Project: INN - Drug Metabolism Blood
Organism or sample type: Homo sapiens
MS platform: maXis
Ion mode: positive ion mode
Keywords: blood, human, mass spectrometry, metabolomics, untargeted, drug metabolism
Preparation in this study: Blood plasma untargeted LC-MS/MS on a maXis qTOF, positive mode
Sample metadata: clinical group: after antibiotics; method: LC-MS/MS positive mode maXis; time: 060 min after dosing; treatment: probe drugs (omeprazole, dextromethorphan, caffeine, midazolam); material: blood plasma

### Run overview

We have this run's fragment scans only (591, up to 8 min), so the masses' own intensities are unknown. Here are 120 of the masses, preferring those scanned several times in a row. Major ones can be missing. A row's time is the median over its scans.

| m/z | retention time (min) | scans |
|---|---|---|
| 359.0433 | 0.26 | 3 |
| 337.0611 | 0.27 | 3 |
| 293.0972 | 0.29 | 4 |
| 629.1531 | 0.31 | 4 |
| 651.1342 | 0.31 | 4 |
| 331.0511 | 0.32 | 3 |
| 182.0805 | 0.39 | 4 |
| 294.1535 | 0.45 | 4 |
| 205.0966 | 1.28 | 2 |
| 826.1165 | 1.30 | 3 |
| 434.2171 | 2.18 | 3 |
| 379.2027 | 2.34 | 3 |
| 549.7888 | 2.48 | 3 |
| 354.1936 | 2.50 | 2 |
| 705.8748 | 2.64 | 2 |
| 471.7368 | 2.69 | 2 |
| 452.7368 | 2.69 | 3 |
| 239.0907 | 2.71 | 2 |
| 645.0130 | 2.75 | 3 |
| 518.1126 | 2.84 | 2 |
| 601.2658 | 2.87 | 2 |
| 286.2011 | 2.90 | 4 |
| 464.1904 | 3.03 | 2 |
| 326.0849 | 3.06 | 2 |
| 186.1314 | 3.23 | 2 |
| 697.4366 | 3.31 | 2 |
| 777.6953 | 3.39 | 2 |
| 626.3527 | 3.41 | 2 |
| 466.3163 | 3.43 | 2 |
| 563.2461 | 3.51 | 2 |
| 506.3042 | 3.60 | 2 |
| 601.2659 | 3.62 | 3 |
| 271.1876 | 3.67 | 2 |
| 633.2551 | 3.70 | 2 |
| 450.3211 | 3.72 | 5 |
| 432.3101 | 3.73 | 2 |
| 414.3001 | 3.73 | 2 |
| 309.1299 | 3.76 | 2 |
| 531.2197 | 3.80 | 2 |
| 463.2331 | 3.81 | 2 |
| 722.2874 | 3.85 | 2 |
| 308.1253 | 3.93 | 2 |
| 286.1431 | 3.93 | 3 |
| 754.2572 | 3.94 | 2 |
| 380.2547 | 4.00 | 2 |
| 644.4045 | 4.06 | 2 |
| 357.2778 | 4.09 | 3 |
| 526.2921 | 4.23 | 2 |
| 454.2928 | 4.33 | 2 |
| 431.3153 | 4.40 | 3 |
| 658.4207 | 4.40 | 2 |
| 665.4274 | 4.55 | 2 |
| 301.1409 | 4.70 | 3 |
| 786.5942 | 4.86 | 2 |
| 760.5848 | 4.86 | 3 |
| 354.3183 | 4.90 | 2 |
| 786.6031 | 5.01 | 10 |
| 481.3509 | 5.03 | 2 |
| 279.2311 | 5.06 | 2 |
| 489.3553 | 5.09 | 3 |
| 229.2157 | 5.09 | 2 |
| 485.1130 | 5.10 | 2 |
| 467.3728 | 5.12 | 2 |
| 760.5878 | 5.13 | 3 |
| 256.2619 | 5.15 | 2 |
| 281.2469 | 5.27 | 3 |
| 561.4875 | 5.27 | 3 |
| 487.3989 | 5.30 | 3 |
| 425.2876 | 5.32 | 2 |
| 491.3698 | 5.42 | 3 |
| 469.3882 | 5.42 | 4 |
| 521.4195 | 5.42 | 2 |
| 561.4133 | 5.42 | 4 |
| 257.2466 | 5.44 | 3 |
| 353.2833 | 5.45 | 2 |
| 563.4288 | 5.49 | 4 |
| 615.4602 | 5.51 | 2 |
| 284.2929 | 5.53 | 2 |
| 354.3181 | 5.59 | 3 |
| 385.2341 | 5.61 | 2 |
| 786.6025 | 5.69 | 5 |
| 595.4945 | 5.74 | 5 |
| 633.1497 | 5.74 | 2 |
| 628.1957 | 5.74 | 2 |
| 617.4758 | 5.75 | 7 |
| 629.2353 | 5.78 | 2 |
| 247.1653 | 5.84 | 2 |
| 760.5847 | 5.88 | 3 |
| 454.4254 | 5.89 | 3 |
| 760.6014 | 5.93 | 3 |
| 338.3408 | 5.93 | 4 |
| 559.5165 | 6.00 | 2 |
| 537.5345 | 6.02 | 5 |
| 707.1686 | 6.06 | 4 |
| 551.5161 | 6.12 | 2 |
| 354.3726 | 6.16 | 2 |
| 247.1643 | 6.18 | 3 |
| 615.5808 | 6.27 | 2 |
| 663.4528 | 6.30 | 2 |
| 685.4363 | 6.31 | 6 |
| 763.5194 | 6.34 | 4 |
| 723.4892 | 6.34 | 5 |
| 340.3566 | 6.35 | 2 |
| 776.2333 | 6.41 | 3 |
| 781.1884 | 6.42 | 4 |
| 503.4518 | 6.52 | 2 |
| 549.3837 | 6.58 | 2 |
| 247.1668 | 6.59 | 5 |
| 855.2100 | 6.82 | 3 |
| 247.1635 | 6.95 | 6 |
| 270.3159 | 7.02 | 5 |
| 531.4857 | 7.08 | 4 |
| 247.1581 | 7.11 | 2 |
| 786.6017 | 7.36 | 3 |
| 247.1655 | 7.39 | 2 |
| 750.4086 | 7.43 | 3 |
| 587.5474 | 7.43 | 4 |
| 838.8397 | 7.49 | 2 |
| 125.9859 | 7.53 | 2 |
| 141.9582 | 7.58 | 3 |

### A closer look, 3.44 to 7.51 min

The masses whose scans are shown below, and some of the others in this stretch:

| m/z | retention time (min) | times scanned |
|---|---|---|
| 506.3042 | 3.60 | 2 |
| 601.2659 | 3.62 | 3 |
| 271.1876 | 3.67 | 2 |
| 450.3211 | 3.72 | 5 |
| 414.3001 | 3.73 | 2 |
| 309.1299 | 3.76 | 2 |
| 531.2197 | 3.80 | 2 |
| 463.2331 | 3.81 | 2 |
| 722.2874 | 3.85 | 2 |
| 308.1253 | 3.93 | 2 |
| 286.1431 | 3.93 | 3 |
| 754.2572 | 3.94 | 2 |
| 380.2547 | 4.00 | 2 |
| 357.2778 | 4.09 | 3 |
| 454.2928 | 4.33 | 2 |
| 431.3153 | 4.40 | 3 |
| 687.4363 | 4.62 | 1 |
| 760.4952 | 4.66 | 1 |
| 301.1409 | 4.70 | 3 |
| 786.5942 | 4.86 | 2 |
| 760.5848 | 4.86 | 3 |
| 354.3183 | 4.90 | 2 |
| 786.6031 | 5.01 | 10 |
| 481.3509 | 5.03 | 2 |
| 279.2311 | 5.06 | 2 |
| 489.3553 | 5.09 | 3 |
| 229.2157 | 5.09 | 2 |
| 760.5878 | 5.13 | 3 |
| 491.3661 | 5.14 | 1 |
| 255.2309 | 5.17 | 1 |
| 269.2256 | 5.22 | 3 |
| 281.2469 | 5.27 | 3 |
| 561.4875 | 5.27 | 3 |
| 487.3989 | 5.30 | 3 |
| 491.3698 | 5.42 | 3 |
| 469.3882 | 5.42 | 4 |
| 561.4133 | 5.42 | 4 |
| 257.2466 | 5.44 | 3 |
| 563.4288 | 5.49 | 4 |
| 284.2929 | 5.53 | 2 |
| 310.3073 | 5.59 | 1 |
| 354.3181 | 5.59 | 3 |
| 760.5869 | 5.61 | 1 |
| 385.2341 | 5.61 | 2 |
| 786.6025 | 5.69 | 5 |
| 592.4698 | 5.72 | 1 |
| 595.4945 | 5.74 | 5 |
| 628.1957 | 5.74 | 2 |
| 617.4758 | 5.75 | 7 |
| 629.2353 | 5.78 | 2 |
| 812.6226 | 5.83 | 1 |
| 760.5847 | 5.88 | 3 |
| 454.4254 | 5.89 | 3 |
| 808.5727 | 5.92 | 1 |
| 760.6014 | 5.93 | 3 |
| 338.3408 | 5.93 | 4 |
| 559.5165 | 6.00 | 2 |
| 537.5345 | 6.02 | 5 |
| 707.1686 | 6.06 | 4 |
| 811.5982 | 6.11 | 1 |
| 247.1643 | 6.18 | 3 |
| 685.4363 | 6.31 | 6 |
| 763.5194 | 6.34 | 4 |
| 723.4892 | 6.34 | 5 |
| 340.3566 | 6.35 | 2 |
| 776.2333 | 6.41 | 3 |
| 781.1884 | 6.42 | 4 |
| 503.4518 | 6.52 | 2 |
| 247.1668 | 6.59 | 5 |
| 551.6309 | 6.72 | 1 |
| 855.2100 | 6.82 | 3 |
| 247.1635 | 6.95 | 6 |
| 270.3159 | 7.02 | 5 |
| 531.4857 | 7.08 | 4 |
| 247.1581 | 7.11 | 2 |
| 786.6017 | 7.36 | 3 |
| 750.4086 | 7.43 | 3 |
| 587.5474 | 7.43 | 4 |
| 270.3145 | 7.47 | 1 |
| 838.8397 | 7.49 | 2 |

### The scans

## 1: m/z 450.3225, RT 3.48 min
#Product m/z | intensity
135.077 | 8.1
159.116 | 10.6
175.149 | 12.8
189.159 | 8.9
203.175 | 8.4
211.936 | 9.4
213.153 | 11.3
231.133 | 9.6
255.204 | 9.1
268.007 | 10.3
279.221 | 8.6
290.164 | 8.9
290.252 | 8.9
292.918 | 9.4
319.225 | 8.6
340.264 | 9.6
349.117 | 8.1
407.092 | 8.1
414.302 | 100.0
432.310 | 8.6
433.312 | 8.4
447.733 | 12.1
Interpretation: The ion is C26H44NO5+. Estimated probability 0.97.
Peaks:
432.310 = C26H42NO4+ (loss of H2O)
414.302 = C26H40NO3+ (loss of 2 H2O)
340.264 = C23H34NO+
319.225 = C20H31O3+
175.149 = C13H19+
159.116 = C12H15+

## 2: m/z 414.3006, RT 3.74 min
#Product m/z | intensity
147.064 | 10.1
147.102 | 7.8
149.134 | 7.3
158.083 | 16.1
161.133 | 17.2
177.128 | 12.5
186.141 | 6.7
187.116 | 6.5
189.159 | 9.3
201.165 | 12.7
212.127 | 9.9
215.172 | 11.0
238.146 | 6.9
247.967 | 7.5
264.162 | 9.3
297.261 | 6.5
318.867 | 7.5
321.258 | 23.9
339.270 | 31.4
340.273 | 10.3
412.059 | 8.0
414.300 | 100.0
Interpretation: Likely Glycoursodeoxycholic acid, CC(CCC(=O)NCC(=O)O)C1CCC2C3C(O)CC4CC(O)CCC4(C)C3CCC12C (C26H43NO5, [M+H-2H2O]+). This scan alone may not settle the call. Estimated probability 0.74.
Possible structures (probability):
Glycoursodeoxycholic acid, CC(CCC(=O)NCC(=O)O)C1CCC2C3C(O)CC4CC(O)CCC4(C)C3CCC12C as [M+H-2H2O]+, p=74%
Glycohyodeoxycholic acid, CC(CCC(=O)NCC(=O)O)C1CCC2C3CC(O)C4CC(O)CCC4(C)C3CCC12C as [M+H-2H2O]+, p=4%
CC(CCC(=O)NCC(=O)O)C1CCC2C3CC=C4CC(O)CCC4(C)C3CCC12C as [M+H-H2O]+, p=4%
glycodeoxycholic acid, CC(CCC(=O)NCC(=O)O)C1CCC2C3CCC4CC(O)CCC4(C)C3CC(O)C12C as [M+H-2H2O]+, p=3%
not listed, p=15%
Peaks:
414.300 = C26H40NO3+ (precursor)
339.270 = C24H35O+ (loss of C2H5NO2)
321.258 = C24H33+ (loss of C2H7NO3)
297.261 = C22H33+
264.162 = C15H22NO3+
238.146 = C13H20NO3+
212.127 = C11H18NO3+
201.165 = C15H21+
177.128 = C12H17O+
161.133 = C12H17+
158.083 = C7H12NO3+ from *C(C)CCC(=O)NCC(=O)O
149.134 = C11H17+
147.102 = C7H15O3+

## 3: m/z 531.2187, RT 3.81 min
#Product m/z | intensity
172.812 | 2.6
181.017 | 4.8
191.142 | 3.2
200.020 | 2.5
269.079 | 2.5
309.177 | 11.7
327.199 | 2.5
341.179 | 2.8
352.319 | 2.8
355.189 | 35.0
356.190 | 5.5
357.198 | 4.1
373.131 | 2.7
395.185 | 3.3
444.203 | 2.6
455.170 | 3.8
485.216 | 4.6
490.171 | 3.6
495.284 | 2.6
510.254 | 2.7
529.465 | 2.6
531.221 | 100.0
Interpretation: The ion is C26H36NaO10+. This scan alone may not settle the call. Estimated probability 0.95.
Peaks:
531.221 = C26H36NaO10+ (precursor)
485.216 = C25H34NaO8+ (loss of CH2O2)
373.131 = C20H21O7+
355.189 = C20H28NaO4+
341.179 = C14H29O9+

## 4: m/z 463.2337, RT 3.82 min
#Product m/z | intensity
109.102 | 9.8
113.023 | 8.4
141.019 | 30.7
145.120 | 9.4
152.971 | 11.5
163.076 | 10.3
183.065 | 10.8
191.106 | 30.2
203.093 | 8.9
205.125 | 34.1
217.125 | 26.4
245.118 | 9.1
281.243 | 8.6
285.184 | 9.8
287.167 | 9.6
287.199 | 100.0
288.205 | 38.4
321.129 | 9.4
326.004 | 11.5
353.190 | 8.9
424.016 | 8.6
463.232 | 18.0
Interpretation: Best ion formula, uncertain: C25H35O8+. Estimated probability 0.57.
Peaks:
463.232 = C25H35O8+ (precursor)
321.129 = C17H21O6+
287.199 = C19H27O2+
287.167 = C18H23O3+
285.184 = C19H25O2+
245.118 = C15H17O3+
217.125 = C14H17O2+
203.093 = C9H15O5+
191.106 = C12H15O2+
183.065 = C9H11O4+
163.076 = C10H11O2+
141.019 = C6H5O4+
113.023 = C5H5O3+
109.102 = C8H13+

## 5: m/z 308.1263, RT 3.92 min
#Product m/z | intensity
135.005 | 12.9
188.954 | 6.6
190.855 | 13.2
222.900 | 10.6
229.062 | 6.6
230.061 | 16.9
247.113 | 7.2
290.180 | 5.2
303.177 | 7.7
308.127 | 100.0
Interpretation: The ion is C17H19NNaO3+. Another ion of the same compound would help confirm this.

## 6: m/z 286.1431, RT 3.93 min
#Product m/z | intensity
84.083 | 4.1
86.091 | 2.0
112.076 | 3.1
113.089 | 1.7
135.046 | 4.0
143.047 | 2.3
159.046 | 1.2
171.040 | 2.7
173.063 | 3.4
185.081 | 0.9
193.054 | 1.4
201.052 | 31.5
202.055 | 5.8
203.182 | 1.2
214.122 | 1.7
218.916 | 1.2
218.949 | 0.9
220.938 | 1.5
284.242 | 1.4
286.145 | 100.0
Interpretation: The ion is C17H20NO3+. This scan alone may not settle the call.

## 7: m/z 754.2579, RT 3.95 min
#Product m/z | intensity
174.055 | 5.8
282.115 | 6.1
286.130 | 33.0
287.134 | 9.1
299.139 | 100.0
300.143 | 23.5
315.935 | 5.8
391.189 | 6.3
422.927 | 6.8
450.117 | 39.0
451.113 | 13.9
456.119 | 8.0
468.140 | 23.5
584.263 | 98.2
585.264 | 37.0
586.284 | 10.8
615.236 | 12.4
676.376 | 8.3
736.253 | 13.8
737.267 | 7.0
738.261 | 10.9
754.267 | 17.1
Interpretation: Candidate ion formulas, none certain: C34H44NO18+, score 0.22.

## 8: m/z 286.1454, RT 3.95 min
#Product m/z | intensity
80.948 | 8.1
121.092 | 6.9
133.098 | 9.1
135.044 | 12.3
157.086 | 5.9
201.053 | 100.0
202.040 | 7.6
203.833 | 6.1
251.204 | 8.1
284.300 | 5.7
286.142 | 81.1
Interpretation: Best ion formula, uncertain: C17H20NO3+. Estimated probability 0.66.
Peaks:
286.142 = C17H20NO3+ (precursor)
201.053 = C12H9O3+ (loss of C5H11N)
157.086 = C8H13O3+
135.044 = C8H7O2+

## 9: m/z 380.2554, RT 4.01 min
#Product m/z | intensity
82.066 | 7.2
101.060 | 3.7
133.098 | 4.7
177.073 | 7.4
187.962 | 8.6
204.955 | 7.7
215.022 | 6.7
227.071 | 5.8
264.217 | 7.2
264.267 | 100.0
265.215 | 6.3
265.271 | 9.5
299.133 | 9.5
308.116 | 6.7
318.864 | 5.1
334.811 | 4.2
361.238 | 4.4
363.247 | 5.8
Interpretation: The ion is C18H39NO5P+.

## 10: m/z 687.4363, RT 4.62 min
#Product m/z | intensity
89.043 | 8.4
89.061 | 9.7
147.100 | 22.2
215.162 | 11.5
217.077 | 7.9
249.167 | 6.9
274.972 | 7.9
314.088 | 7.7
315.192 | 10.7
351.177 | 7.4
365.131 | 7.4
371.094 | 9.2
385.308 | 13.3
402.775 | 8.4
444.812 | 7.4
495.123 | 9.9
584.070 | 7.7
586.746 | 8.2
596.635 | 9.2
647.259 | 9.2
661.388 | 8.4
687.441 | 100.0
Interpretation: Low-mass fragments fit 89.061 C4H9O2+.

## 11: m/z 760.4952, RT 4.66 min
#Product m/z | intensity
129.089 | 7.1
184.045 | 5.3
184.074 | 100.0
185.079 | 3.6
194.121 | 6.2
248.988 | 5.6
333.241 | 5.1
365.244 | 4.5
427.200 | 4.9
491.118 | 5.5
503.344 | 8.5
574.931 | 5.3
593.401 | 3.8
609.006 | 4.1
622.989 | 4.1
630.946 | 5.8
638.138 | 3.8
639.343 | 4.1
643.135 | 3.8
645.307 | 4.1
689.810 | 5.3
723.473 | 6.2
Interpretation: Level 4: C43H71NO8P+.
Peaks:
427.200 = C25H32O4P+
333.241 = C21H33O3+
129.089 = C7H13O2+

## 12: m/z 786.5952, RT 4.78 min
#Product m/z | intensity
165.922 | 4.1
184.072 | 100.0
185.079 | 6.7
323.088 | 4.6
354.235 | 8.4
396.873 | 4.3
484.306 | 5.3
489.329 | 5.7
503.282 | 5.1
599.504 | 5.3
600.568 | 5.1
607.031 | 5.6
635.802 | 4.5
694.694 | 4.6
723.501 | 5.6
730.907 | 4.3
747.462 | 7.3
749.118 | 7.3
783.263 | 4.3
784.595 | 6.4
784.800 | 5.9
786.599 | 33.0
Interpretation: Best ion formula, uncertain: C44H85NO8P+. Estimated probability 0.56.
Peaks:
503.282 = C25H44O8P+
484.306 = C22H47NO8P+
184.072 = C5H15NO4P+

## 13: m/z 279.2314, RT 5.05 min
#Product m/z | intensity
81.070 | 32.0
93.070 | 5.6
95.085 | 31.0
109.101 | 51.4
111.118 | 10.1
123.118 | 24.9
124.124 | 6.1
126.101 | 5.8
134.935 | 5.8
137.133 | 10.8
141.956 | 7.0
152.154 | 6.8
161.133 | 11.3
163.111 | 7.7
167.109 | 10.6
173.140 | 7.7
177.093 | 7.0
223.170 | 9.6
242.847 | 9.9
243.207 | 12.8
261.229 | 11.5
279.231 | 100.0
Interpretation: The ion is C18H31O2+. Estimated probability 0.94.
Peaks:
279.231 = C18H31O2+ (precursor)
223.170 = C14H23O2+ (loss of C4H8)
167.109 = C10H15O2+
163.111 = C11H15O+
161.133 = C12H17+
137.133 = C10H17+
123.118 = C9H15+
111.118 = C8H15+
109.101 = C8H13+
95.085 = C7H11+
93.070 = C7H9+
81.070 = C6H9+

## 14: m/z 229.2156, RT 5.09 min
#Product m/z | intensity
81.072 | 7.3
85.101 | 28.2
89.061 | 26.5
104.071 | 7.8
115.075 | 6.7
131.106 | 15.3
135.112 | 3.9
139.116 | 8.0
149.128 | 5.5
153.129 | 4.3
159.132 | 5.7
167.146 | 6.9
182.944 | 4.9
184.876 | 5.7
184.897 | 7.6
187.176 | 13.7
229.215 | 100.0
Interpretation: Ion C14H29O2+, likely [M+H]+ of C14H28O2; structure open.

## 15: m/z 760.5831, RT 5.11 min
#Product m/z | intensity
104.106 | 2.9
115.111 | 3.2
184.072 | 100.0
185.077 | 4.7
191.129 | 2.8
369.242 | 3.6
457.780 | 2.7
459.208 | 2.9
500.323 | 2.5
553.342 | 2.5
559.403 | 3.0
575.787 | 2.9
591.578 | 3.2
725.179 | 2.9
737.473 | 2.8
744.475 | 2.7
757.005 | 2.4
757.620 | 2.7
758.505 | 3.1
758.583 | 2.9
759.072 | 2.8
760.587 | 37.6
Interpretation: PC 34:1, C42H82NO8P, [M+H]+; phosphatidylcholine by its class-specific fragments.
Peaks:
760.587 = C42H83NO8P+ (precursor)
184.072 = C5H15NO4P+

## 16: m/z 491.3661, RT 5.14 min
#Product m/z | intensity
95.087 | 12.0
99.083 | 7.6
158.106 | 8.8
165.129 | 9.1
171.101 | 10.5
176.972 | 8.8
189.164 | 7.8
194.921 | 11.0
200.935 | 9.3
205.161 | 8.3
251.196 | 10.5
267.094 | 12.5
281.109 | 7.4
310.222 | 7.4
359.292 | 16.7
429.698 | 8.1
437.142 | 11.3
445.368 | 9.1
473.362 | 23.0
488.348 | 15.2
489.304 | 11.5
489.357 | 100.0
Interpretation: Low-mass fragments fit 165.129 C11H17O+, 95.087 C7H11+.

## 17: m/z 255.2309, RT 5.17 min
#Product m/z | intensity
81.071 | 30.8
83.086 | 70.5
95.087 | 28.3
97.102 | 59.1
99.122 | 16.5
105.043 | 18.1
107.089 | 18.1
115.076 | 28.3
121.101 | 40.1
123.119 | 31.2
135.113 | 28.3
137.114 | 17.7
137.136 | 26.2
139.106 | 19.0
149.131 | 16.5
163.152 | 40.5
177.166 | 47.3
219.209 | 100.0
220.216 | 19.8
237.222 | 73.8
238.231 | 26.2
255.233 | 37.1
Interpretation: The ion is C16H31O2+. Estimated probability 0.96.
Possible structures for C16H30O2 [M+H]+ (probability):
5-hexadecanolide, CCCCCCCCCCCC1CCCC(=O)O1, p=14%
not listed, p=86%
Peaks:
255.233 = C16H31O2+ (precursor)
237.222 = C16H29O+ (loss of H2O)
219.209 = C16H27+ (loss of 2 H2O)
177.166 = C13H21+
121.101 = C9H13+
115.076 = C6H11O2+
97.102 = C7H13+
95.087 = C7H11+
83.086 = C6H11+
81.071 = C6H9+

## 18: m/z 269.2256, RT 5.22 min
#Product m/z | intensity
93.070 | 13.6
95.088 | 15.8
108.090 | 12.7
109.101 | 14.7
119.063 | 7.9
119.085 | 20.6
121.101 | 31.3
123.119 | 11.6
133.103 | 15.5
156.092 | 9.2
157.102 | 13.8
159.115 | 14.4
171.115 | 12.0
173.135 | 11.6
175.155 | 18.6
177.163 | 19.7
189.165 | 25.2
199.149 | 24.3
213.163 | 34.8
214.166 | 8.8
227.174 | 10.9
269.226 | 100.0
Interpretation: Best ion formula, uncertain: C20H29+. Estimated probability 0.55.
Peaks:
269.226 = C20H29+ (precursor)
213.163 = C16H21+ (loss of C4H8)
199.149 = C15H19+ (loss of C5H10)
189.165 = C14H21+ (loss of C6H8)
177.163 = C13H21+ (loss of C7H8)
159.115 = C12H15+
157.102 = C12H13+
133.103 = C10H13+
121.101 = C9H13+
119.085 = C9H11+
109.101 = C8H13+
93.070 = C7H9+

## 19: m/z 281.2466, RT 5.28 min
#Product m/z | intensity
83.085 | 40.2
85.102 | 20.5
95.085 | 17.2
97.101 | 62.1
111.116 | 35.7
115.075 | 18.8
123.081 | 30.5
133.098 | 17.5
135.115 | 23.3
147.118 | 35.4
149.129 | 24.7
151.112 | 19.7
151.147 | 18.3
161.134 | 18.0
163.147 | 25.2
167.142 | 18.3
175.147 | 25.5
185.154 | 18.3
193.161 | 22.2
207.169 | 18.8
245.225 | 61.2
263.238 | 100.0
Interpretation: The ion is C18H33O2+. Estimated probability 1.00.
Peaks:
263.238 = C18H31O+ (loss of H2O)
245.225 = C18H29+ (loss of 2 H2O)
193.161 = C13H21O+ (loss of C5H12O)
185.154 = C11H21O2+ (loss of C7H12)
167.142 = C11H19O+
163.147 = C12H19+
151.147 = C11H19+
151.112 = C10H15O+
147.118 = C11H15+
135.115 = C10H15+
123.081 = C8H11O+
115.075 = C6H11O2+
111.116 = C8H15+
97.101 = C7H13+
95.085 = C7H11+
85.102 = C6H13+
83.085 = C6H11+

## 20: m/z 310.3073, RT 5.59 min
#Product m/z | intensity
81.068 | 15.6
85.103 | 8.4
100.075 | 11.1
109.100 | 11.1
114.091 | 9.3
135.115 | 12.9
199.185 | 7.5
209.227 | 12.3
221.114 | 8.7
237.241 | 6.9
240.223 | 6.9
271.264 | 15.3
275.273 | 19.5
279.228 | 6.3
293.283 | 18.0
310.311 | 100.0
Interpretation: Best ion formula, uncertain: C20H40NO+. This scan alone may not settle the call.

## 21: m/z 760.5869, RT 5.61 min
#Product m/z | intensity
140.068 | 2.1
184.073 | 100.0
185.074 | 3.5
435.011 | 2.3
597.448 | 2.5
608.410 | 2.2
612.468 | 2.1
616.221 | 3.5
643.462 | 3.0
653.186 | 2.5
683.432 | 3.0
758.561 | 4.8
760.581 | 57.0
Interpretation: Lipid: PC 34:1 (C42H82NO8P, [M+H]+). Only the total of carbons and double bonds is known.
Peaks:
760.581 = C42H83NO8P+ (precursor)
184.073 = C5H15NO4P+

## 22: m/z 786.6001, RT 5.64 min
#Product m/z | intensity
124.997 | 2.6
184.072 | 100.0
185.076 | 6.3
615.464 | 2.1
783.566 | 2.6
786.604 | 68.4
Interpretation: Fragments are those of a phosphatidylcholine. Mass fits PC 36:2, C44H84NO8P, as [M+H]+. Only the total of carbons and double bonds is known.
Peaks:
786.604 = C44H85NO8P+ (precursor)
184.072 = C5H15NO4P+

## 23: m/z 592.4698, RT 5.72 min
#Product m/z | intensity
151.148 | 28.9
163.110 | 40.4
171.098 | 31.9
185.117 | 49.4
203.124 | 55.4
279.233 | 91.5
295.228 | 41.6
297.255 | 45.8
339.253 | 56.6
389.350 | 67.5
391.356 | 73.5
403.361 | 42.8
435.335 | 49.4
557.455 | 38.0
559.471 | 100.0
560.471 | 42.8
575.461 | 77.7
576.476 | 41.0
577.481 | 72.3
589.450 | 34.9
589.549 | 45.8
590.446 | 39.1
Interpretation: Candidate ion formulas, none certain: C34H62N3O5+, score 0.10.

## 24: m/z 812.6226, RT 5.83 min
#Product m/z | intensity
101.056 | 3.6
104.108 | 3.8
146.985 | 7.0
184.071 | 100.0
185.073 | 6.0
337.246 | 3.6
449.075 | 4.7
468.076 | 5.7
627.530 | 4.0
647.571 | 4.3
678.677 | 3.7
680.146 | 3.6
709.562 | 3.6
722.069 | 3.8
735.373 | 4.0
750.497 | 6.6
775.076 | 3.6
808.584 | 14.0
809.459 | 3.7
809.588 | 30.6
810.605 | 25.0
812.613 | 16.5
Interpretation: Ion C46H87NO8P+, likely [M+H]+ of C46H86NO8P; structure open. Estimated probability 0.90.
Peaks:
812.613 = C46H87NO8P+ (precursor)
627.530 = C41H71O4+
184.071 = C5H15NO4P+
146.985 = C4H4O4P+

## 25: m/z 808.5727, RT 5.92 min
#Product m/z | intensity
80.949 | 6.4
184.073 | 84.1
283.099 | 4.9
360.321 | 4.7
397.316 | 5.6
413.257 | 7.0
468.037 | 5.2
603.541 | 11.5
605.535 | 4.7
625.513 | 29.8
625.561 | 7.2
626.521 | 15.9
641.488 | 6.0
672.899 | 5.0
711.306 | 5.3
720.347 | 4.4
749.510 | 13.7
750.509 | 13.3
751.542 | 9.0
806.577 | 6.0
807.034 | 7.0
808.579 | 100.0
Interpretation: Best ion formula, uncertain: C42H83NO11P+. Estimated probability 0.62.
Possible structures (probability):
CCCCCCCCCCCCCCCC(=O)OCC(COP(=O)([O-])OCC[N+](C)(C)C)OC(=O)CCCCCCCC1OOC(CCCCCCCC)O1 as [M+H]+, p=39%
CCCCCCCCCCCCCCCC(=O)OCC(COP(=O)(O)OCC[N+](C)(C)C)OC(=O)CCCCCCCC1OOOC1CCCCCCCC as [M]+, p=8%
not listed, p=53%
Peaks:
751.542 = C40H80O10P+ (loss of C2H3NO)
605.535 = C35H73O7+
283.099 = C17H15O4+
184.073 = C5H15NO4P+

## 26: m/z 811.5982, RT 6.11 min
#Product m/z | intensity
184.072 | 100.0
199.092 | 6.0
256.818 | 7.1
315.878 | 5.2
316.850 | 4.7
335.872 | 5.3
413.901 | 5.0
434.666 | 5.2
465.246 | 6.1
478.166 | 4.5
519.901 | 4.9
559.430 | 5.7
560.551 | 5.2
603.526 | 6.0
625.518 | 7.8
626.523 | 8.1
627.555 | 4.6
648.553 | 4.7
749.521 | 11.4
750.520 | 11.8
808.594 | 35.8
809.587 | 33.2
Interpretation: Best ion formula, uncertain: C45H84N2O8P+.
Peaks:
749.521 = C42H74N2O7P+
184.072 = C5H15NO4P+

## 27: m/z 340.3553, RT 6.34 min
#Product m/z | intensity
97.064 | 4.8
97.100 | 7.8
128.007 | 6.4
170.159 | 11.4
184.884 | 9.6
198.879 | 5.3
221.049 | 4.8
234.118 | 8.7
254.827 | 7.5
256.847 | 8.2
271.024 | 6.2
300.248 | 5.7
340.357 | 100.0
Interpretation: Best ion formula, uncertain: C22H46NO+. This scan alone may not settle the call.

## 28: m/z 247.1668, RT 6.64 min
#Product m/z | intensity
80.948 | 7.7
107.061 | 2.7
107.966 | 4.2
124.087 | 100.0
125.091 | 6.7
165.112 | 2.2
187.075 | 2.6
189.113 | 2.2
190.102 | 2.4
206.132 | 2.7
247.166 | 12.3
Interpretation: The ion is C12H19N6+. Estimated probability 0.92.
Peaks:
247.166 = C12H19N6+ (precursor)
124.087 = C6H10N3+

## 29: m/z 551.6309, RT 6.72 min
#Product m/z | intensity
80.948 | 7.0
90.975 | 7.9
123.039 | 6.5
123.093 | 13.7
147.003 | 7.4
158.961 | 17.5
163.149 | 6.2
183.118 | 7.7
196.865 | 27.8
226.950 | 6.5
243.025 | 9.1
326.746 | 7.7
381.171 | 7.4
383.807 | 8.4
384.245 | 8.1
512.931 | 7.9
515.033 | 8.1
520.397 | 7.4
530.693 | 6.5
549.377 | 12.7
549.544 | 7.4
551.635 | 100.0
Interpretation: Low-mass fragments fit 163.149 C12H19+, 123.093 C7H11N2+.

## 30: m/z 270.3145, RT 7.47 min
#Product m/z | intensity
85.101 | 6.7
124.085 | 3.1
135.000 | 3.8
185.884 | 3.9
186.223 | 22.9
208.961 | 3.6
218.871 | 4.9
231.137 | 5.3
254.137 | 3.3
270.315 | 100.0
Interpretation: The ion is C18H40N+. Estimated probability 0.98. Class: Organonitrogen compounds.
Peaks:
270.315 = C18H40N+ (precursor)
186.223 = C12H28N+ (loss of C6H12)
85.101 = C6H13+

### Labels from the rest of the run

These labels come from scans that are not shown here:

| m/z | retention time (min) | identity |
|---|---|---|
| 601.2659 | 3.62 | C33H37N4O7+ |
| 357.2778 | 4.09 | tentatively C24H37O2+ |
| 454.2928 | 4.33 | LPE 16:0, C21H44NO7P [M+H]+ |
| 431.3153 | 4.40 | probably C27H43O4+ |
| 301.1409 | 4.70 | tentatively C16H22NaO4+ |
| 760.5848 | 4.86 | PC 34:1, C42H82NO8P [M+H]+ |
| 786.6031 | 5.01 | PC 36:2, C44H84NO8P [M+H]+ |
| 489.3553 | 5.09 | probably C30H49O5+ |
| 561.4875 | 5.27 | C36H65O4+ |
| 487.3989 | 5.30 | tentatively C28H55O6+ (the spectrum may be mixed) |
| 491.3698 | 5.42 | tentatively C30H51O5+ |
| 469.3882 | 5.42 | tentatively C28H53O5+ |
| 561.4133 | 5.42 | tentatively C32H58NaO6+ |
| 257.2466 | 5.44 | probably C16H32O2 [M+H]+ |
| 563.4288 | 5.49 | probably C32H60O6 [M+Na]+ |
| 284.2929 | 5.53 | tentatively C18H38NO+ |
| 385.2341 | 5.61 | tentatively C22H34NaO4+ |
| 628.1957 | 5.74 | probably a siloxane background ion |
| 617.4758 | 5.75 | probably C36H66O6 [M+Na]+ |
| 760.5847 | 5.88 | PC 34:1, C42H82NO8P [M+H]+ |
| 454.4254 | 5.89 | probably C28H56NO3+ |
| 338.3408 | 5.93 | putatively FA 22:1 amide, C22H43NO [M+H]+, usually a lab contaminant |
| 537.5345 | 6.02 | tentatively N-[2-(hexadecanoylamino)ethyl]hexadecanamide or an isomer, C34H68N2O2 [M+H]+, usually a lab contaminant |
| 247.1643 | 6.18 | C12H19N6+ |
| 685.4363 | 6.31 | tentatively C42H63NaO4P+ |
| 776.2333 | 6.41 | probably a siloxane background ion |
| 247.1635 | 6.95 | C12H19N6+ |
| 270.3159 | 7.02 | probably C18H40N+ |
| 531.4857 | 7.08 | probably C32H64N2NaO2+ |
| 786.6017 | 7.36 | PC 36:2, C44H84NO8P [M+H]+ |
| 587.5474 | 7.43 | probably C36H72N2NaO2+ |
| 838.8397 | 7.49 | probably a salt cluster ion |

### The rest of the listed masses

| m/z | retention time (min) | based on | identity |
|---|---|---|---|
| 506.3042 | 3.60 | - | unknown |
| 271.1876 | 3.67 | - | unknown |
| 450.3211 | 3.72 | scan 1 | C26H44NO5+ |
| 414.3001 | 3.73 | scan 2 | likely Glycoursodeoxycholic acid, C26H43NO5 [M+H-2H2O]+ |
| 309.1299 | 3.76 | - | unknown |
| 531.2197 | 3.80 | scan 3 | probably C26H36NaO10+ |
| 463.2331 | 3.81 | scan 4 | tentatively C25H35O8+ |
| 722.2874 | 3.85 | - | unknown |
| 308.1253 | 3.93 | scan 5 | probably C17H19NNaO3+ |
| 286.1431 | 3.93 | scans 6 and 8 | probably C17H20NO3+ |
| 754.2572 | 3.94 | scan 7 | unknown |
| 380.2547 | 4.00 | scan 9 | probably C18H39NO5P+ |
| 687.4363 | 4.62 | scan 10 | unknown |
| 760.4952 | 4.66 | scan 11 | C43H71NO8P+ |
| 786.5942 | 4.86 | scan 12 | tentatively C44H85NO8P+ |
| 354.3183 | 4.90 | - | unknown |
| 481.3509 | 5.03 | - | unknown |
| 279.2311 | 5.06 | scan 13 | C18H31O2+ |
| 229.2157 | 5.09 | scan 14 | probably C14H28O2 [M+H]+ |
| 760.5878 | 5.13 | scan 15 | PC 34:1, C42H82NO8P [M+H]+ |
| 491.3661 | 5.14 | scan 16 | unknown |
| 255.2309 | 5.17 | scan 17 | C16H31O2+ |
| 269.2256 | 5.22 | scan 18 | tentatively C20H29+ |
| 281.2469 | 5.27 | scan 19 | C18H33O2+ |
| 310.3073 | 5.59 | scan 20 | tentatively C20H40NO+ |
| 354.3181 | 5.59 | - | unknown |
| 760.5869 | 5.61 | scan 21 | PC 34:1, C42H82NO8P [M+H]+ |
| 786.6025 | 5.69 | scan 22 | PC 36:2, C44H84NO8P [M+H]+ |
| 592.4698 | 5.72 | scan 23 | unknown |
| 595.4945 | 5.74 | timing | probably [M+H]+ of the molecule that gives 617.4758 (C36H66O6) |
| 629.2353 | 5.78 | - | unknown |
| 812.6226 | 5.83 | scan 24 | probably C46H86NO8P [M+H]+ |
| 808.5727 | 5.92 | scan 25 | tentatively C42H83NO11P+ |
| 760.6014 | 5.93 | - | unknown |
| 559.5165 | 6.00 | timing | probably [M+Na]+ of the molecule that gives 537.5345 (tentatively N-[2-(hexadecanoylamino)ethyl]hexadecanamide or an isomer), usually a lab contaminant |
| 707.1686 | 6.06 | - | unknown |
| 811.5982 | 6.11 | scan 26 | tentatively C45H84N2O8P+ |
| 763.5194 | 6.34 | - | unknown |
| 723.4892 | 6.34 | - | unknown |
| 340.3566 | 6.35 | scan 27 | tentatively C22H46NO+ |
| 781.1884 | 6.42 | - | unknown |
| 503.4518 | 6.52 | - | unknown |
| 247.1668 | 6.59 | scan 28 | C12H19N6+ |
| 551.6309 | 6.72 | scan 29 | unknown |
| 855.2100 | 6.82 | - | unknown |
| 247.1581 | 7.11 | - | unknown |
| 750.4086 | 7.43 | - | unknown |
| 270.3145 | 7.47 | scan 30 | C18H40N+ |

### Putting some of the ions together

- At 5.75 min, 2 masses probably come from one molecule, C36H66O6: 617.4758 [M+Na]+ and 595.4945 [M+H]+.
- At 6.02 min, 2 masses probably come from one molecule, tentatively N-[2-(hexadecanoylamino)ethyl]hexadecanamide or an isomer (C34H68N2O2), usually a lab contaminant: 537.5345 [M+H]+ and 559.5165 [M+Na]+.